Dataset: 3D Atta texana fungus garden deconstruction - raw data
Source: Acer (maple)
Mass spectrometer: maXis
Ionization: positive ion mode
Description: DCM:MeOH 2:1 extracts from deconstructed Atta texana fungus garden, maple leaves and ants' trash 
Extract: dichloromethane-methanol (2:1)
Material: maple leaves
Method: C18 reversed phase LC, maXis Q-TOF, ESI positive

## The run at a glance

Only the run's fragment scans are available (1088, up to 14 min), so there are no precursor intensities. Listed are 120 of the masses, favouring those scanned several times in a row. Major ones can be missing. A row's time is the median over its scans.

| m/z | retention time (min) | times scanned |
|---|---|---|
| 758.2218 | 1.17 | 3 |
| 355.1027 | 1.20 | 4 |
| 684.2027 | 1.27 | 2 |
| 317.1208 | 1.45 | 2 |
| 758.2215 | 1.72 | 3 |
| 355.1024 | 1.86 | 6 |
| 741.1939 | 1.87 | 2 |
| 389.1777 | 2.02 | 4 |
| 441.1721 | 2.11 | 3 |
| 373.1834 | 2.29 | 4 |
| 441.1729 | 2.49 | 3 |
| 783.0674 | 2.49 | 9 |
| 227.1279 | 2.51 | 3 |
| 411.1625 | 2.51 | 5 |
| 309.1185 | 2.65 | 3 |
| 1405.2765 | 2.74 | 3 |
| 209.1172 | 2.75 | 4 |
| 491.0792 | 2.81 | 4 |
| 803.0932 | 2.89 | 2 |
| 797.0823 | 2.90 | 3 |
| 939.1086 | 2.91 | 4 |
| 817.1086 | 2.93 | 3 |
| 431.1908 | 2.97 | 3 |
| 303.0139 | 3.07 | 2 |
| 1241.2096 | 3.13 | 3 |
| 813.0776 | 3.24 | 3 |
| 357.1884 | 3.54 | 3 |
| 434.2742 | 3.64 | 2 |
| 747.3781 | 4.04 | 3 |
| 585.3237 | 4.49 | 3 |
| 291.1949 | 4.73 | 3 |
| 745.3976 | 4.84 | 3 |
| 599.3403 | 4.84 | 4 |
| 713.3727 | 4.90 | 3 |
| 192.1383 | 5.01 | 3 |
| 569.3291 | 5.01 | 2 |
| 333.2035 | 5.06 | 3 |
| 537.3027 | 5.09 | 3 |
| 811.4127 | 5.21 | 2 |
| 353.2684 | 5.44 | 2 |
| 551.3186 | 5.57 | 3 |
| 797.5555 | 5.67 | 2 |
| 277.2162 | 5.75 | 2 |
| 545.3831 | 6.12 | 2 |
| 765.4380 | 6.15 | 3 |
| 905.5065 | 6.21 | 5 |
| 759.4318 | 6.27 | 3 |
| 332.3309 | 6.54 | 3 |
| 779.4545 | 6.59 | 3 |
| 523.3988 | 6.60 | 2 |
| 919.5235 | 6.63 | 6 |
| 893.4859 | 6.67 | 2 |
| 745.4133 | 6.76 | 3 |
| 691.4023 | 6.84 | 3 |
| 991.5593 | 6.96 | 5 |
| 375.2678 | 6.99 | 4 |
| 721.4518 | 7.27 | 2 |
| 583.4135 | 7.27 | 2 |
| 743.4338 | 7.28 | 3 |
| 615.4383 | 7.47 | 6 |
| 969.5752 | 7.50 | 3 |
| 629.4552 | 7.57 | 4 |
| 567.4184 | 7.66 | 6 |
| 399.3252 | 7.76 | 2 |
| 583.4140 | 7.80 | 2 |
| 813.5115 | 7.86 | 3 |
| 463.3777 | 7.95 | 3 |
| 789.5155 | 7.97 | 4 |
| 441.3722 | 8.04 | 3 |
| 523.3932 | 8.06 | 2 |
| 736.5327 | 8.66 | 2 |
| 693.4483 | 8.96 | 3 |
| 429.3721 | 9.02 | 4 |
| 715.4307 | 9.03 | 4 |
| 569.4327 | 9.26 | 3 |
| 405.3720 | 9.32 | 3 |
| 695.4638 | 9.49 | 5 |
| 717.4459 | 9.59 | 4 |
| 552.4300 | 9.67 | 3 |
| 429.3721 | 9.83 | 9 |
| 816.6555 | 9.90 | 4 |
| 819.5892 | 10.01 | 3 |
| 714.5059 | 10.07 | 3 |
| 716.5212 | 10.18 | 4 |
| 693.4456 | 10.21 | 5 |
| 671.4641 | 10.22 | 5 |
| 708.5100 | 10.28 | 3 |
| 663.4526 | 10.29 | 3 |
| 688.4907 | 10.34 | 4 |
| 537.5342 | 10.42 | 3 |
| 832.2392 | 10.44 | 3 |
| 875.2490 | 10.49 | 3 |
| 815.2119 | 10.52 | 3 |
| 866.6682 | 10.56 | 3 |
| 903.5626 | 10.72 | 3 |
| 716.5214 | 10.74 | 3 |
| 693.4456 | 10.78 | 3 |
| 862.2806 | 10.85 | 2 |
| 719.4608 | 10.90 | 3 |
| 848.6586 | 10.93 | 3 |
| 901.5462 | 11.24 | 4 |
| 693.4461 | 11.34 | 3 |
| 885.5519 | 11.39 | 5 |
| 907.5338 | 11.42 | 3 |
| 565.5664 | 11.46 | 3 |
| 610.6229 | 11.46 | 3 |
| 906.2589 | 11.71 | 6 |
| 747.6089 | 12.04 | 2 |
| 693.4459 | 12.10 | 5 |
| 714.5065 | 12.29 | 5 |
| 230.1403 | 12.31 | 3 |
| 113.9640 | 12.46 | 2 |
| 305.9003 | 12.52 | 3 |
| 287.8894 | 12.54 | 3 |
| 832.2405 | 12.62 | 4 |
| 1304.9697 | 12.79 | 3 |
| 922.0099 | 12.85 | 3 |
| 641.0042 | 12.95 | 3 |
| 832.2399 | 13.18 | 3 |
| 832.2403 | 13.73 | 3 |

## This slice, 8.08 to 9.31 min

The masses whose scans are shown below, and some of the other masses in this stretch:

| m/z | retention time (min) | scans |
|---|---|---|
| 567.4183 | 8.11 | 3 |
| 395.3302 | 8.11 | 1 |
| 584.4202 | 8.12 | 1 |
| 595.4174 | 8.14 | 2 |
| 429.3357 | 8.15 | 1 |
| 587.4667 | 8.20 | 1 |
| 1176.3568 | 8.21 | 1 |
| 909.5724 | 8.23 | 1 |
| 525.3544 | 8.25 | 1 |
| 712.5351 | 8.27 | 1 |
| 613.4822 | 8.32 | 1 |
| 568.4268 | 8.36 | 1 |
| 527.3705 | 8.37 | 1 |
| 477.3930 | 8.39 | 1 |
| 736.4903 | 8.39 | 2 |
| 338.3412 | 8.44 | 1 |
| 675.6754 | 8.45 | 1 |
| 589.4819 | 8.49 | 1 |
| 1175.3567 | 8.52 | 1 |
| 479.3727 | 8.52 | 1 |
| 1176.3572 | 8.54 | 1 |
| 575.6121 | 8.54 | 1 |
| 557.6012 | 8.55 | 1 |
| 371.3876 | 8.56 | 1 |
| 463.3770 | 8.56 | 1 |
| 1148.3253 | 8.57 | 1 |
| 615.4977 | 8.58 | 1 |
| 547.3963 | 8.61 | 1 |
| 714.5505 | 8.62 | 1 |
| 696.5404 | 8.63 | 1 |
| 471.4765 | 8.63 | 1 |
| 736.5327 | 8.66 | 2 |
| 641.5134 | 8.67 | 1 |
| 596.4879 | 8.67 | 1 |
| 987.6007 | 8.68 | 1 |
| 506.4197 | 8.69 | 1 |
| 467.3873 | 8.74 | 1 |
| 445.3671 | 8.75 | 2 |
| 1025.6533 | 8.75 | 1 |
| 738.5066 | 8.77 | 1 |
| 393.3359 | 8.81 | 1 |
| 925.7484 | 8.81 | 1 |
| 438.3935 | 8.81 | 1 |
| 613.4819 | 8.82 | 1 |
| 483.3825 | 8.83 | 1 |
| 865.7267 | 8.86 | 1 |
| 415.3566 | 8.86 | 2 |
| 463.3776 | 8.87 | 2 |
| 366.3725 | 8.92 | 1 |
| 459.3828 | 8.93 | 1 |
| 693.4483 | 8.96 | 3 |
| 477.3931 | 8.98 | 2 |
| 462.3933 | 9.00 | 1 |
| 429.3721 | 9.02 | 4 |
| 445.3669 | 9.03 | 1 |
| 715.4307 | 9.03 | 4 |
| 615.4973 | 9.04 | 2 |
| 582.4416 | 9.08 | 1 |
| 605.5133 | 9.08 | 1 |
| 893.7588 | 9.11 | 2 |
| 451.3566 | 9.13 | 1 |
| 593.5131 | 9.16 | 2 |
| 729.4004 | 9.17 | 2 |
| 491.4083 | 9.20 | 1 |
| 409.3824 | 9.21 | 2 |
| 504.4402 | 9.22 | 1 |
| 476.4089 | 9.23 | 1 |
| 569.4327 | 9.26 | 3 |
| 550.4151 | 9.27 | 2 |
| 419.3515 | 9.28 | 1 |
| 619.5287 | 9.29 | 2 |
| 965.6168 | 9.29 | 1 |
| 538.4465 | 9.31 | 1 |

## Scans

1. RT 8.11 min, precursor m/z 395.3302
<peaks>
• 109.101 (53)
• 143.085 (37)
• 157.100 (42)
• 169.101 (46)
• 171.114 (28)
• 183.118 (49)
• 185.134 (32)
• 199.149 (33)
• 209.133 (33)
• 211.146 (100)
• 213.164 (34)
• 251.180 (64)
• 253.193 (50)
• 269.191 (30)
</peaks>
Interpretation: Ion formula probably C28H43O+. This ion alone may not settle the call.

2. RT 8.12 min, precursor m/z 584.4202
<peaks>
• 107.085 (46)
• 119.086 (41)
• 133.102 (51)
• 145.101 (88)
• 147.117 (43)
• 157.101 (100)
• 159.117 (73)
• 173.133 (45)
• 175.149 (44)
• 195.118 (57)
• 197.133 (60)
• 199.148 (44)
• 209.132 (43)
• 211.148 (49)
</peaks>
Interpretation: Small ions: 173.133 C13H17+, 159.117 C12H15+, 157.101 C12H13+, 147.117 C11H15+, 145.101 C11H13+, 133.102 C10H13+, 119.086 C9H11+, 107.085 C8H11+. Ranked ion formulas (unconfirmed): C38H54N3O2+ 0.09.

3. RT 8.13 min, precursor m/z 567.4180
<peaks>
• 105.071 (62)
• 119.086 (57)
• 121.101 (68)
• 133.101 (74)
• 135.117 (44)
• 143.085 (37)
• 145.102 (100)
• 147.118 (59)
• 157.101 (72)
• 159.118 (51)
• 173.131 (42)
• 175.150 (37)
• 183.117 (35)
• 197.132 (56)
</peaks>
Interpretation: Ion C40H55O2+, likely [M+H]+ of C40H54O2; structure open. Estimated probability 0.81. Likely class: Prenol lipids.
Peaks:
  105.071 C8H9+
  119.086 C9H11+
  121.101 C9H13+
  133.101 C10H13+
  135.117 C10H15+
  143.085 C11H11+
  145.102 C11H13+
  147.118 C11H15+
  157.101 C12H13+
  159.118 C12H15+
  183.117 C14H15+
  197.132 C15H17+
Possible structures for C40H54O2 [M+H]+ (probability):
  0.10 Diatoxanthin, CC(C#CC1=C(C)CC(O)CC1(C)C)=CC=CC(C)=CC=CC=C(C)C=CC=C(C)C=CC1=C(C)CC(O)CC1(C)C
  0.90 none of these

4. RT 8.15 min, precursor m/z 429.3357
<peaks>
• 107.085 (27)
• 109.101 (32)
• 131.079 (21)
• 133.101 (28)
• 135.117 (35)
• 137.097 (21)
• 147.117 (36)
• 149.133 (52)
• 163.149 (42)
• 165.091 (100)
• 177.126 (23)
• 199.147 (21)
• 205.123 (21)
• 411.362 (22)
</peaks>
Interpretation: Ion C28H45O3+, likely [M+H]+ of C28H44O3; structure open. Estimated probability 0.70.
Peaks:
  107.085 C8H11+
  109.101 C8H13+
  133.101 C10H13+
  135.117 C10H15+
  137.097 C9H13O+
  147.117 C11H15+
  149.133 C11H17+
  163.149 C12H19+
  165.091 C10H13O2+
  205.123 C13H17O2+

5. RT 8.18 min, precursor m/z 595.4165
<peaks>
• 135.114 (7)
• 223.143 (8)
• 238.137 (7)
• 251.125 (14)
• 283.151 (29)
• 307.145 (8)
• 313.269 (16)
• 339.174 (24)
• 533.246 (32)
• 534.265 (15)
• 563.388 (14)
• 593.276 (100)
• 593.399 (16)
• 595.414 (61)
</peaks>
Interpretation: Unknown.

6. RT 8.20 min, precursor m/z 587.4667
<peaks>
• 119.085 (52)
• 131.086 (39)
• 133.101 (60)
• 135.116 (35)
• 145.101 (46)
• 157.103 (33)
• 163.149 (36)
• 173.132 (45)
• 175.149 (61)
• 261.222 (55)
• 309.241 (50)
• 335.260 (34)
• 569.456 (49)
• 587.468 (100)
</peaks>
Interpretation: Ion formula probably C37H63O5+.
Peaks:
  119.085 C9H11+
  131.086 C10H11+
  133.101 C10H13+
  145.101 C11H13+
  163.149 C12H19+
  173.132 C13H17+
  175.149 C13H19+
  261.222 C18H29O+
  335.260 C21H35O3+
  569.456 C37H61O4+ loss of H2O
  587.468 C37H63O5+ (precursor)

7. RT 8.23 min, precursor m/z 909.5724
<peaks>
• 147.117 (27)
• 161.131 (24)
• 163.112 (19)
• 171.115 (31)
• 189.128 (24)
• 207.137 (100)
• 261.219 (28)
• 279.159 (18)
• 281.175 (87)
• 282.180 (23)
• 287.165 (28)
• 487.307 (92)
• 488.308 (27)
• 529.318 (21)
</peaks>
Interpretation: Small ions: 163.112 C11H15O+, 147.117 C11H15+.

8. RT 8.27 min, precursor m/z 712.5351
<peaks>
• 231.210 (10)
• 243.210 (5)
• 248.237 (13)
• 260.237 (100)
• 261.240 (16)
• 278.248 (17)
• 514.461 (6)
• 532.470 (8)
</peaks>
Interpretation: Tentatively the lipid HexCer 34:3;O3 (C40H73NO9, [M+H]+). Estimated probability 0.59.
Peaks:
  243.210 C18H27+
  248.237 C17H30N+
  260.237 C18H30N+
  278.248 C18H32NO+
  514.461 C34H60NO2+

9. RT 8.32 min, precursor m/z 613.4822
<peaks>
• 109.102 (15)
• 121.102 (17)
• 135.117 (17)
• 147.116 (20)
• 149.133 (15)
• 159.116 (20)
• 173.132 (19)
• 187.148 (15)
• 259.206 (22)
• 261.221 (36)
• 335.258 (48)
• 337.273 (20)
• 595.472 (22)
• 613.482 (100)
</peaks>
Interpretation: The ion is C39H65O5+. Estimated probability 1.00.
Peaks:
  109.102 C8H13+
  121.102 C9H13+
  135.117 C10H15+
  147.116 C11H15+
  149.133 C11H17+
  159.116 C12H15+
  173.132 C13H17+
  187.148 C14H19+
  259.206 C18H27O+
  261.221 C18H29O+
  335.258 C21H35O3+
  337.273 C21H37O3+
  595.472 C39H63O4+ loss of H2O
  613.482 C39H65O5+ (precursor)

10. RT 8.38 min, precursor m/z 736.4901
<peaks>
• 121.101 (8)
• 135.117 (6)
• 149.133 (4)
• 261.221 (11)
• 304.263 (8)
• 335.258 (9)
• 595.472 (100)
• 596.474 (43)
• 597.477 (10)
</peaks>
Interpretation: phosphatidylethanolamine; PE 36:6; C41H70NO8P; [M+H]+. Sum composition; the individual chains are not resolved.
Peaks:
  121.101 C9H13+
  135.117 C10H15+
  149.133 C11H17+
  261.221 C18H29O+
  304.263 C20H34NO+
  335.258 C21H35O3+
  595.472 C39H63O4+

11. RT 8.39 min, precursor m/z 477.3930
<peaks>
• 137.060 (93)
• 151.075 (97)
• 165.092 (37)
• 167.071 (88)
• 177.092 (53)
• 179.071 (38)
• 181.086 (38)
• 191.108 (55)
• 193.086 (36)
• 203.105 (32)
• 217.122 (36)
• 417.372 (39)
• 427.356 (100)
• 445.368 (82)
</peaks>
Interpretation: Ion C30H53O4+, likely [M+H]+ of C30H52O4; structure open. Estimated probability 0.90.
Peaks:
  137.060 C8H9O2+
  151.075 C9H11O2+
  165.092 C10H13O2+
  167.071 C9H11O3+
  177.092 C11H13O2+
  179.071 C10H11O3+
  181.086 C10H13O3+
  193.086 C11H13O3+
  217.122 C14H17O2+
  417.372 C28H49O2+ loss of C2H4O2
  427.356 C29H47O2+
  445.368 C29H49O3+ loss of CH4O

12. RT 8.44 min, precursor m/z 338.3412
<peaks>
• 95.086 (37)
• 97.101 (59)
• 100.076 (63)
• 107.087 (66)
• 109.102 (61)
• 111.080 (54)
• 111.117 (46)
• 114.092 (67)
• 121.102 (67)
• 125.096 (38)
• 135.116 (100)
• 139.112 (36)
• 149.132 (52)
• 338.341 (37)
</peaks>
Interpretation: Tentatively the lipid FA 22:1 amide (C22H43NO, [M+H]+). Estimated probability 0.51.
Peaks:
  95.086 C7H11+
  97.101 C7H13+
  100.076 C5H10NO+
  109.102 C8H13+
  111.080 C7H11O+
  111.117 C8H15+
  114.092 C6H12NO+
  121.102 C9H13+
  125.096 C8H13O+
  135.116 C10H15+
  139.112 C9H15O+
  149.132 C11H17+
  338.341 C22H44NO+ (precursor)

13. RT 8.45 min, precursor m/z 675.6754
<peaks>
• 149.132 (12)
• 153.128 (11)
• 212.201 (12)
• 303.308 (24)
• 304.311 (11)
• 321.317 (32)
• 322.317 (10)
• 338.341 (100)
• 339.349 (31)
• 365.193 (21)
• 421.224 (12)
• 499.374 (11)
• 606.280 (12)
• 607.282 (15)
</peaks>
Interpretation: Elutes with scan 12, and the two masses fit one molecule, C22H43NO, as [M+H]+ there and [2M+H]+ here. So this ion is probably C44H87N2O2+.
Peaks:
  149.132 C11H17+
  153.128 C10H17O+
  212.201 C13H26NO+
  321.317 C22H41O+
  338.341 C22H44NO+

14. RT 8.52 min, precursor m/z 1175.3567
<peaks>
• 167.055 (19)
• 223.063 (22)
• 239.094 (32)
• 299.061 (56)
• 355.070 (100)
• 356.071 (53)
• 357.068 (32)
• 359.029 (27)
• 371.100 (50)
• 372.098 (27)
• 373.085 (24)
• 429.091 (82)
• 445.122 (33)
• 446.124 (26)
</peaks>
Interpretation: Reads as siloxane background ion. Estimated probability 0.95.

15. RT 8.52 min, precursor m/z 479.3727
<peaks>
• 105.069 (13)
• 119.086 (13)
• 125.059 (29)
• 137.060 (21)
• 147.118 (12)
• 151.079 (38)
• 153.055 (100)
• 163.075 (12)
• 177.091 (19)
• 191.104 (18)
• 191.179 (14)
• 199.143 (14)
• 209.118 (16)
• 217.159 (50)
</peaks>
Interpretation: Ion formula probably C29H51O5+. Estimated probability 0.83.
Peaks:
  119.086 C9H11+
  125.059 C7H9O2+
  137.060 C8H9O2+
  153.055 C8H9O3+
  163.075 C10H11O2+
  177.091 C11H13O2+
  209.118 C12H17O3+
  217.159 C15H21O+

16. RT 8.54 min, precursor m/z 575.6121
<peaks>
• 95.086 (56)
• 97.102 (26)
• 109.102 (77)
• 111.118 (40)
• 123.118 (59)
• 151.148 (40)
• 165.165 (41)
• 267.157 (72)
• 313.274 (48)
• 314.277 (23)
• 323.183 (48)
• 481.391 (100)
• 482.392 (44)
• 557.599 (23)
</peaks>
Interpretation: Small ions: 151.148 C11H19+, 109.102 C8H13+, 97.102 C7H13+, 95.086 C7H11+.

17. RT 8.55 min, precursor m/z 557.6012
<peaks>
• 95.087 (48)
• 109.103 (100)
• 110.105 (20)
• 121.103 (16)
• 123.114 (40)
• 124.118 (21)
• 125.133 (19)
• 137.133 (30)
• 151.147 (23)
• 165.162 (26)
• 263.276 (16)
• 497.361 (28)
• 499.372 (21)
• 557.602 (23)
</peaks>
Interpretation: Small ions: 137.133 C10H17+, 125.133 C9H17+.

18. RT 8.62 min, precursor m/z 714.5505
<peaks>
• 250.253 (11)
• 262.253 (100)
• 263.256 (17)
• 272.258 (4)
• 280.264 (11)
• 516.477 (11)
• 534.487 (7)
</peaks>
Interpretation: Tentatively the lipid HexCer 34:2;O3 (C40H75NO9, [M+H]+). Estimated probability 0.53.
Peaks:
  250.253 C17H32N+
  262.253 C18H32N+
  272.258 C16H34NO2+
  280.264 C18H34NO+
  516.477 C34H62NO2+
  534.487 C34H64NO3+

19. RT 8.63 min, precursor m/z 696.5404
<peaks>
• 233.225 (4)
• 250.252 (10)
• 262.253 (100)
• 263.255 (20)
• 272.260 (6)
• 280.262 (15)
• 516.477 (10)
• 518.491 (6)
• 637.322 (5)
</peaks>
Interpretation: Comes out with scan 18, and the two masses fit one molecule, C40H75NO9, as [M+H]+ there and [M+H-H2O]+ here. That would make the ion C40H74NO8+.
Peaks:
  250.252 C17H32N+
  262.253 C18H32N+
  272.260 C16H34NO2+
  280.262 C18H34NO+
  516.477 C34H62NO2+
  518.491 C34H64NO2+

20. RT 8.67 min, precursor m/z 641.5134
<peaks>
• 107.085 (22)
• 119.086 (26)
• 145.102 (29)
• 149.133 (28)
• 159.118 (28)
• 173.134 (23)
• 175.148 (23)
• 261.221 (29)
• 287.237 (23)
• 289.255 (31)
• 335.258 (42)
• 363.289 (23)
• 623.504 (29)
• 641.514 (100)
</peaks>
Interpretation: Ion C41H69O5+, likely [M+H]+ of C41H68O5; structure open. Estimated probability 0.97. Likely class: Glycerolipids.
Peaks:
  107.085 C8H11+
  119.086 C9H11+
  149.133 C11H17+
  159.118 C12H15+
  175.148 C13H19+
  261.221 C18H29O+
  287.237 C20H31O+
  335.258 C21H35O3+
  363.289 C23H39O3+
  623.504 C41H67O4+ loss of H2O
  641.514 C41H69O5+ (precursor)

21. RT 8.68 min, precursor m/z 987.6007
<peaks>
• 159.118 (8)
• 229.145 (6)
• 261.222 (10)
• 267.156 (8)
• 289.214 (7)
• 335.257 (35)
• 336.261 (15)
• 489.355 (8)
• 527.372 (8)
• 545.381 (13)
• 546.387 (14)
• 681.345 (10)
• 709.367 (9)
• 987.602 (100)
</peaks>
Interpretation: Small ions: 159.118 C12H15+.

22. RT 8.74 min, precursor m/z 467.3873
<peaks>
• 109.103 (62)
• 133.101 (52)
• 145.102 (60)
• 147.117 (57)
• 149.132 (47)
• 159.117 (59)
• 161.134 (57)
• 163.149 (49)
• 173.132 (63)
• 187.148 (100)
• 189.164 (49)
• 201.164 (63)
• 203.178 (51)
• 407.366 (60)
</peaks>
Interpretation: The ion is C32H51O2+. Estimated probability 0.99.
Peaks:
  133.101 C10H13+
  147.117 C11H15+
  149.132 C11H17+
  159.117 C12H15+
  163.149 C12H19+
  173.132 C13H17+
  187.148 C14H19+
  189.164 C14H21+
  201.164 C15H21+
  407.366 C30H47+ loss of C2H4O2

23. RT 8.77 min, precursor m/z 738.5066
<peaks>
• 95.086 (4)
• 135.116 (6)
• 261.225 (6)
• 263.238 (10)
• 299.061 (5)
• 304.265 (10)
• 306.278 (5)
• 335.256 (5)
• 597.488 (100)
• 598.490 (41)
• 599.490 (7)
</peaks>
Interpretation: [M+H]+ of PE 36:5, C41H72NO8P (rule-based lipid annotation).
Peaks:
  95.086 C7H11+
  263.238 C18H31O+
  304.265 C20H34NO+
  306.278 C20H36NO+
  597.488 C39H65O4+

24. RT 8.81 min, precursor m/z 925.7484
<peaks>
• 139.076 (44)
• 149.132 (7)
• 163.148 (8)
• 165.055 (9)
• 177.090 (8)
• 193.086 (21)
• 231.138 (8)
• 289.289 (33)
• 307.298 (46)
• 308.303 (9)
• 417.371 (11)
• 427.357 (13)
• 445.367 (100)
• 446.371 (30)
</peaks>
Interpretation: The ion is C58H101O8+. Estimated probability 0.90.
Peaks:
  139.076 C8H11O2+
  149.132 C11H17+
  163.148 C12H19+
  165.055 C9H9O3+
  177.090 C11H13O2+
  193.086 C11H13O3+
  231.138 C15H19O2+
  289.289 C21H37+
  307.298 C21H39O+
  417.371 C28H49O2+
  427.357 C29H47O2+
  445.367 C29H49O3+

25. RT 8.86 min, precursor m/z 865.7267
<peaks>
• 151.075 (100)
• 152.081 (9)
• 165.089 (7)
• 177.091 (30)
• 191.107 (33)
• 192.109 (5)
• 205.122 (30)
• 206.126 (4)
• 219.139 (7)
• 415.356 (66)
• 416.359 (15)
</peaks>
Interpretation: The ion is C56H97O6+. Estimated probability 0.93. Likely class: Prenol lipids.
Peaks:
  151.075 C9H11O2+
  177.091 C11H13O2+
  191.107 C12H15O2+
  205.122 C13H17O2+
  415.356 C28H47O2+

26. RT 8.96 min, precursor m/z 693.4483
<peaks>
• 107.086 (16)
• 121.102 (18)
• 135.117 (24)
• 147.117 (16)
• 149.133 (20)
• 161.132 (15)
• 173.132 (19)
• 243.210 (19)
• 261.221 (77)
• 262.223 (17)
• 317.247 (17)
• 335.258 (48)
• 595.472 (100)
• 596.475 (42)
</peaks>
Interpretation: Likely the lipid PA 36:6 (C39H65O8P, [M+H]+). Estimated probability 0.74.
Peaks:
  107.086 C8H11+
  121.102 C9H13+
  135.117 C10H15+
  147.117 C11H15+
  149.133 C11H17+
  161.132 C12H17+
  173.132 C13H17+
  243.210 C18H27+
  261.221 C18H29O+
  317.247 C21H33O2+
  335.258 C21H35O3+
  595.472 C39H63O4+ loss of H3PO4

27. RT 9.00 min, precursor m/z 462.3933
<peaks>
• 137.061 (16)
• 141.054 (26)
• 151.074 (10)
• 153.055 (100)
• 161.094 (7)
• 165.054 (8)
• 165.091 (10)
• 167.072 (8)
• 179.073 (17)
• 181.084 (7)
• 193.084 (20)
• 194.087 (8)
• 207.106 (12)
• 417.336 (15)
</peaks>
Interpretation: The ion is C29H52NO3+. Estimated probability 0.93.
Peaks:
  137.061 C8H9O2+
  153.055 C8H9O3+
  165.054 C9H9O3+
  165.091 C10H13O2+
  417.336 C27H45O3+ loss of C2H7N

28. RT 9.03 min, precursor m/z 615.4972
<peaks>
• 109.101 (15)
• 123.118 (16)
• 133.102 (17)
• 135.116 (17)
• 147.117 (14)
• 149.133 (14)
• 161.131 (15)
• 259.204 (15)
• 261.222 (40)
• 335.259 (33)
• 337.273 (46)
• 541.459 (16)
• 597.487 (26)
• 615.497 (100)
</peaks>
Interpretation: Ion formula probably C39H67O5+.
Peaks:
  109.101 C8H13+
  123.118 C9H15+
  133.102 C10H13+
  147.117 C11H15+
  149.133 C11H17+
  261.222 C18H29O+
  335.259 C21H35O3+
  337.273 C21H37O3+
  597.487 C39H65O4+ loss of H2O
  615.497 C39H67O5+ (precursor)

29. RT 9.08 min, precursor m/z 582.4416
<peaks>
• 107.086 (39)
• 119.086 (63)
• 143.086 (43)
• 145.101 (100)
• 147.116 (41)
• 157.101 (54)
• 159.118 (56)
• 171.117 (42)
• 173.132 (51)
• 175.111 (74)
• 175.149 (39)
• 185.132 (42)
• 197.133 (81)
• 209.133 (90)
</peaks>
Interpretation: Small ions: 173.132 C13H17+, 171.117 C13H15+, 159.118 C12H15+, 157.101 C12H13+, 147.116 C11H15+, 145.101 C11H13+, 143.086 C11H11+, 119.086 C9H11+, 107.086 C8H11+. Ranked ion formulas (unconfirmed): C39H56N3O+ 0.14.

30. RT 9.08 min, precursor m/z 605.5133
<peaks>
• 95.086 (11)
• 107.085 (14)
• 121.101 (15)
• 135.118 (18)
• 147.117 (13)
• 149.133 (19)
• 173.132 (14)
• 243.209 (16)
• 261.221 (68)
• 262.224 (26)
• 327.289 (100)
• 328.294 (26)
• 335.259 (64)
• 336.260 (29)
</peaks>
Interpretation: Ion C38H69O5+, likely [M+H]+ of C38H68O5; structure open. Estimated probability 0.98.
Peaks:
  95.086 C7H11+
  121.101 C9H13+
  135.118 C10H15+
  147.117 C11H15+
  149.133 C11H17+
  261.221 C18H29O+
  327.289 C20H39O3+
  335.259 C21H35O3+

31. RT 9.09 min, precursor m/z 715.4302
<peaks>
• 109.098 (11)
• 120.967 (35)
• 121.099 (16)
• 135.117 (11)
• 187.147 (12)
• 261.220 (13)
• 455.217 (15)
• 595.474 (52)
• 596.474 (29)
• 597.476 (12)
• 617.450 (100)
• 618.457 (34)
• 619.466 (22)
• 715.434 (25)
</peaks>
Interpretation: Comes out with scan 26, and together they fit one molecule, C39H65O8P, as [M+H]+ there and [M+Na]+ here. Going by this scan only: Small ions: 135.117 C10H15+.

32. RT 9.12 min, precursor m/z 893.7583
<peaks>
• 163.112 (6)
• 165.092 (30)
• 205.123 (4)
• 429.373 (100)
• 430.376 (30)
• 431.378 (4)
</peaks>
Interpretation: The ion is C58H101O6+. Estimated probability 0.97.
Peaks:
  163.112 C11H15O+
  165.092 C10H13O2+
  205.123 C13H17O2+
  429.373 C29H49O2+

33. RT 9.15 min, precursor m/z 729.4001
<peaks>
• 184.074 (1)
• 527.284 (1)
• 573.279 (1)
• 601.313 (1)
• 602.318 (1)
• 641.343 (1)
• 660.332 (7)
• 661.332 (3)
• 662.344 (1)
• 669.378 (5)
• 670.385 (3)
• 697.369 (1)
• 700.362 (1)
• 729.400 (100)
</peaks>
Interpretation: Mass differences fit C2H4O2 to 669.378.

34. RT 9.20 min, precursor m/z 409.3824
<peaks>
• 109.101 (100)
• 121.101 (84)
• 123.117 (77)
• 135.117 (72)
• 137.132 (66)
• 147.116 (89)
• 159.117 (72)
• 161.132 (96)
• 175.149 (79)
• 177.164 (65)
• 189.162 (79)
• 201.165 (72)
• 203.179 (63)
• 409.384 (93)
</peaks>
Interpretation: The ion is C30H49+. Estimated probability 1.00.
Peaks:
  109.101 C8H13+
  121.101 C9H13+
  123.117 C9H15+
  135.117 C10H15+
  137.132 C10H17+
  147.116 C11H15+
  159.117 C12H15+
  161.132 C12H17+
  175.149 C13H19+
  177.164 C13H21+
  201.165 C15H21+
  203.179 C15H23+
  409.384 C30H49+ (precursor)

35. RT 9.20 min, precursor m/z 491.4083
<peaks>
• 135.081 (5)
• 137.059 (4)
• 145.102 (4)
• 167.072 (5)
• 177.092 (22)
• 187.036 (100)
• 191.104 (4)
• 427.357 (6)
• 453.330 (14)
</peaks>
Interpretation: Ion formula probably C31H55O4+. Some main peaks are unassigned, so the spectrum may be mixed.

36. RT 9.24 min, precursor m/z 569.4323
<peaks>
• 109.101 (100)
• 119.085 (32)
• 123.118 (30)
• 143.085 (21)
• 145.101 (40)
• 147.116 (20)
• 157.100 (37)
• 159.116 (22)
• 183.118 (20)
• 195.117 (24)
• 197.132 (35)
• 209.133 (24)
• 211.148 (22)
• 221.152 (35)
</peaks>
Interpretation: The ion is C40H57O2+. Estimated probability 1.00. Likely class: Prenol lipids.
Peaks:
  109.101 C8H13+
  119.085 C9H11+
  123.118 C9H15+
  143.085 C11H11+
  145.101 C11H13+
  159.116 C12H15+
  183.118 C14H15+
  195.117 C15H15+
  197.132 C15H17+
  209.133 C16H17+
  211.148 C16H19+

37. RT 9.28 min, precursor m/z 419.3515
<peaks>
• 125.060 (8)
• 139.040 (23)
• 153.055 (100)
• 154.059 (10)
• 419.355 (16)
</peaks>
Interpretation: Small ions: 153.055 C8H9O3+, 125.060 C7H9O2+.

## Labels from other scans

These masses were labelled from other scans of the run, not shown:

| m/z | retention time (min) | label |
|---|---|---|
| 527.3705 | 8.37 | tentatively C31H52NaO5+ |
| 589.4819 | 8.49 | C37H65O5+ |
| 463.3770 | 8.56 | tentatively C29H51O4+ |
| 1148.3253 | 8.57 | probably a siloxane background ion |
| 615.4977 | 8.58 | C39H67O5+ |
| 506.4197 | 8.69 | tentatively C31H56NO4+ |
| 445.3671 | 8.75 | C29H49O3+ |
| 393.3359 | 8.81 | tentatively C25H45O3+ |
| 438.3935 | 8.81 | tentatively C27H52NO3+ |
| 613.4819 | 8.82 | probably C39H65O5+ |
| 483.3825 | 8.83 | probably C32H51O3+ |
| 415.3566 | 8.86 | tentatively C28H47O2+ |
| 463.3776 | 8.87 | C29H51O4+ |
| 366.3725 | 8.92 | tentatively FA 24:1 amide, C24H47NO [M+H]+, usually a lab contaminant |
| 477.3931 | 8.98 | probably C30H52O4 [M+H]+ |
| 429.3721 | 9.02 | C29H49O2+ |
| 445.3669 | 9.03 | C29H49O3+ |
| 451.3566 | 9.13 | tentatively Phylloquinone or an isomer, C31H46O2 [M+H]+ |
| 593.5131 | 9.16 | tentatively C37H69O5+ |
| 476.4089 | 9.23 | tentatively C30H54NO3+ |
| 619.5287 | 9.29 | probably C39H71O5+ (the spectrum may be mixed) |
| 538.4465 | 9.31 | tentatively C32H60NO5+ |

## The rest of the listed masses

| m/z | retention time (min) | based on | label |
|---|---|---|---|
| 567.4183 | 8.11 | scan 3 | probably C40H54O2 [M+H]+ |
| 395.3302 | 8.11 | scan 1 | tentatively C28H43O+ |
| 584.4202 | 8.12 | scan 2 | no label |
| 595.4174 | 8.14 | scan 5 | no label |
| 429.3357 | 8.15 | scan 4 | probably C28H44O3 [M+H]+ |
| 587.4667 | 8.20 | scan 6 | tentatively C37H63O5+ |
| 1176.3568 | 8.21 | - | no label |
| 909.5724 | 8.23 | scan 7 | no label |
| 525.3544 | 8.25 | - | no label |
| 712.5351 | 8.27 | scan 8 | tentatively HexCer 34:3;O3, C40H73NO9 [M+H]+ |
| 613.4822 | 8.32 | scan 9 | C39H65O5+ |
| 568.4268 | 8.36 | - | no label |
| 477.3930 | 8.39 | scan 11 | probably C30H52O4 [M+H]+ |
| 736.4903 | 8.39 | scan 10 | PE 36:6, C41H70NO8P [M+H]+ |
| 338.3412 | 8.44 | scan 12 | tentatively FA 22:1 amide, C22H43NO [M+H]+, usually a lab contaminant |
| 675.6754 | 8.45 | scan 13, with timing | probably [2M+H]+ of the molecule that gives 338.3412 (tentatively FA 22:1 amide), usually a lab contaminant |
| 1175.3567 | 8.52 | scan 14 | probably a siloxane background ion |
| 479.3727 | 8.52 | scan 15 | tentatively C29H51O5+ |
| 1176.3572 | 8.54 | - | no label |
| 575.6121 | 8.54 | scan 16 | no label |
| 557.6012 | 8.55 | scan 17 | no label |
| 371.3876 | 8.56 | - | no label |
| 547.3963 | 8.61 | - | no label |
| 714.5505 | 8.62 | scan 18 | tentatively HexCer 34:2;O3, C40H75NO9 [M+H]+ |
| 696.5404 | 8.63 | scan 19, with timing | probably [M+H-H2O]+ of the molecule that gives 714.5505 (tentatively HexCer 34:2;O3) |
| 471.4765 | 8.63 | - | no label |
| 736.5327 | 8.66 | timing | probably [M+Na]+ of the molecule that gives 714.5505 (tentatively HexCer 34:2;O3) |
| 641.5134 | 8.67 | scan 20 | probably C41H68O5 [M+H]+ |
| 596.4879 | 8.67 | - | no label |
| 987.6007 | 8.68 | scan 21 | no label |
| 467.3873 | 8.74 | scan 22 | C32H51O2+ |
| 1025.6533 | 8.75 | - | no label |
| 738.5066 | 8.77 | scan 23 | PE 36:5, C41H72NO8P [M+H]+ |
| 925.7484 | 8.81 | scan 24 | C58H101O8+ |
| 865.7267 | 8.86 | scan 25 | C56H97O6+ |
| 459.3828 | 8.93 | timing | probably [M+H-H2O]+ of the molecule that gives 477.3931 (C30H52O4) |
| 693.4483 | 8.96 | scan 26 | likely PA 36:6, C39H65O8P [M+H]+ |
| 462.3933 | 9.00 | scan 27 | C29H52NO3+ |
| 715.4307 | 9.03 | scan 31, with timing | probably [M+Na]+ of the molecule that gives 693.4483 (likely PA 36:6) |
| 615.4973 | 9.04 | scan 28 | tentatively C39H67O5+ |
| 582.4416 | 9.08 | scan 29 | no label |
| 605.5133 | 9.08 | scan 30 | probably C38H68O5 [M+H]+ |
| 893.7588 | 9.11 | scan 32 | C58H101O6+ |
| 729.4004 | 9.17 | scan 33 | no label |
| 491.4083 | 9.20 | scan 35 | tentatively C31H55O4+ (the spectrum may be mixed) |
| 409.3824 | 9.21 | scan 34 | C30H49+ |
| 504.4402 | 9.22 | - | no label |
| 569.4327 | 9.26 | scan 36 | C40H57O2+ |
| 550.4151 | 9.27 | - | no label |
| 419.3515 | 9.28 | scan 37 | no label |
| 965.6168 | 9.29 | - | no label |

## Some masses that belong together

- At 8.44 min, 2 masses probably come from one molecule, tentatively FA 22:1 amide (C22H43NO), usually a lab contaminant: 338.3412 [M+H]+ and 675.6754 [2M+H]+.
- At 8.62 min, 3 masses probably come from one molecule, tentatively HexCer 34:2;O3 (C40H75NO9): 714.5505 [M+H]+, 736.5327 [M+Na]+ and 696.5404 [M+H-H2O]+.
- At 8.96 min, 2 masses probably come from one molecule, likely PA 36:6 (C39H65O8P): 693.4483 [M+H]+ and 715.4307 [M+Na]+.
- At 8.98 min, 2 masses probably come from one molecule, C30H52O4: 477.3931 [M+H]+ and 459.3828 [M+H-H2O]+.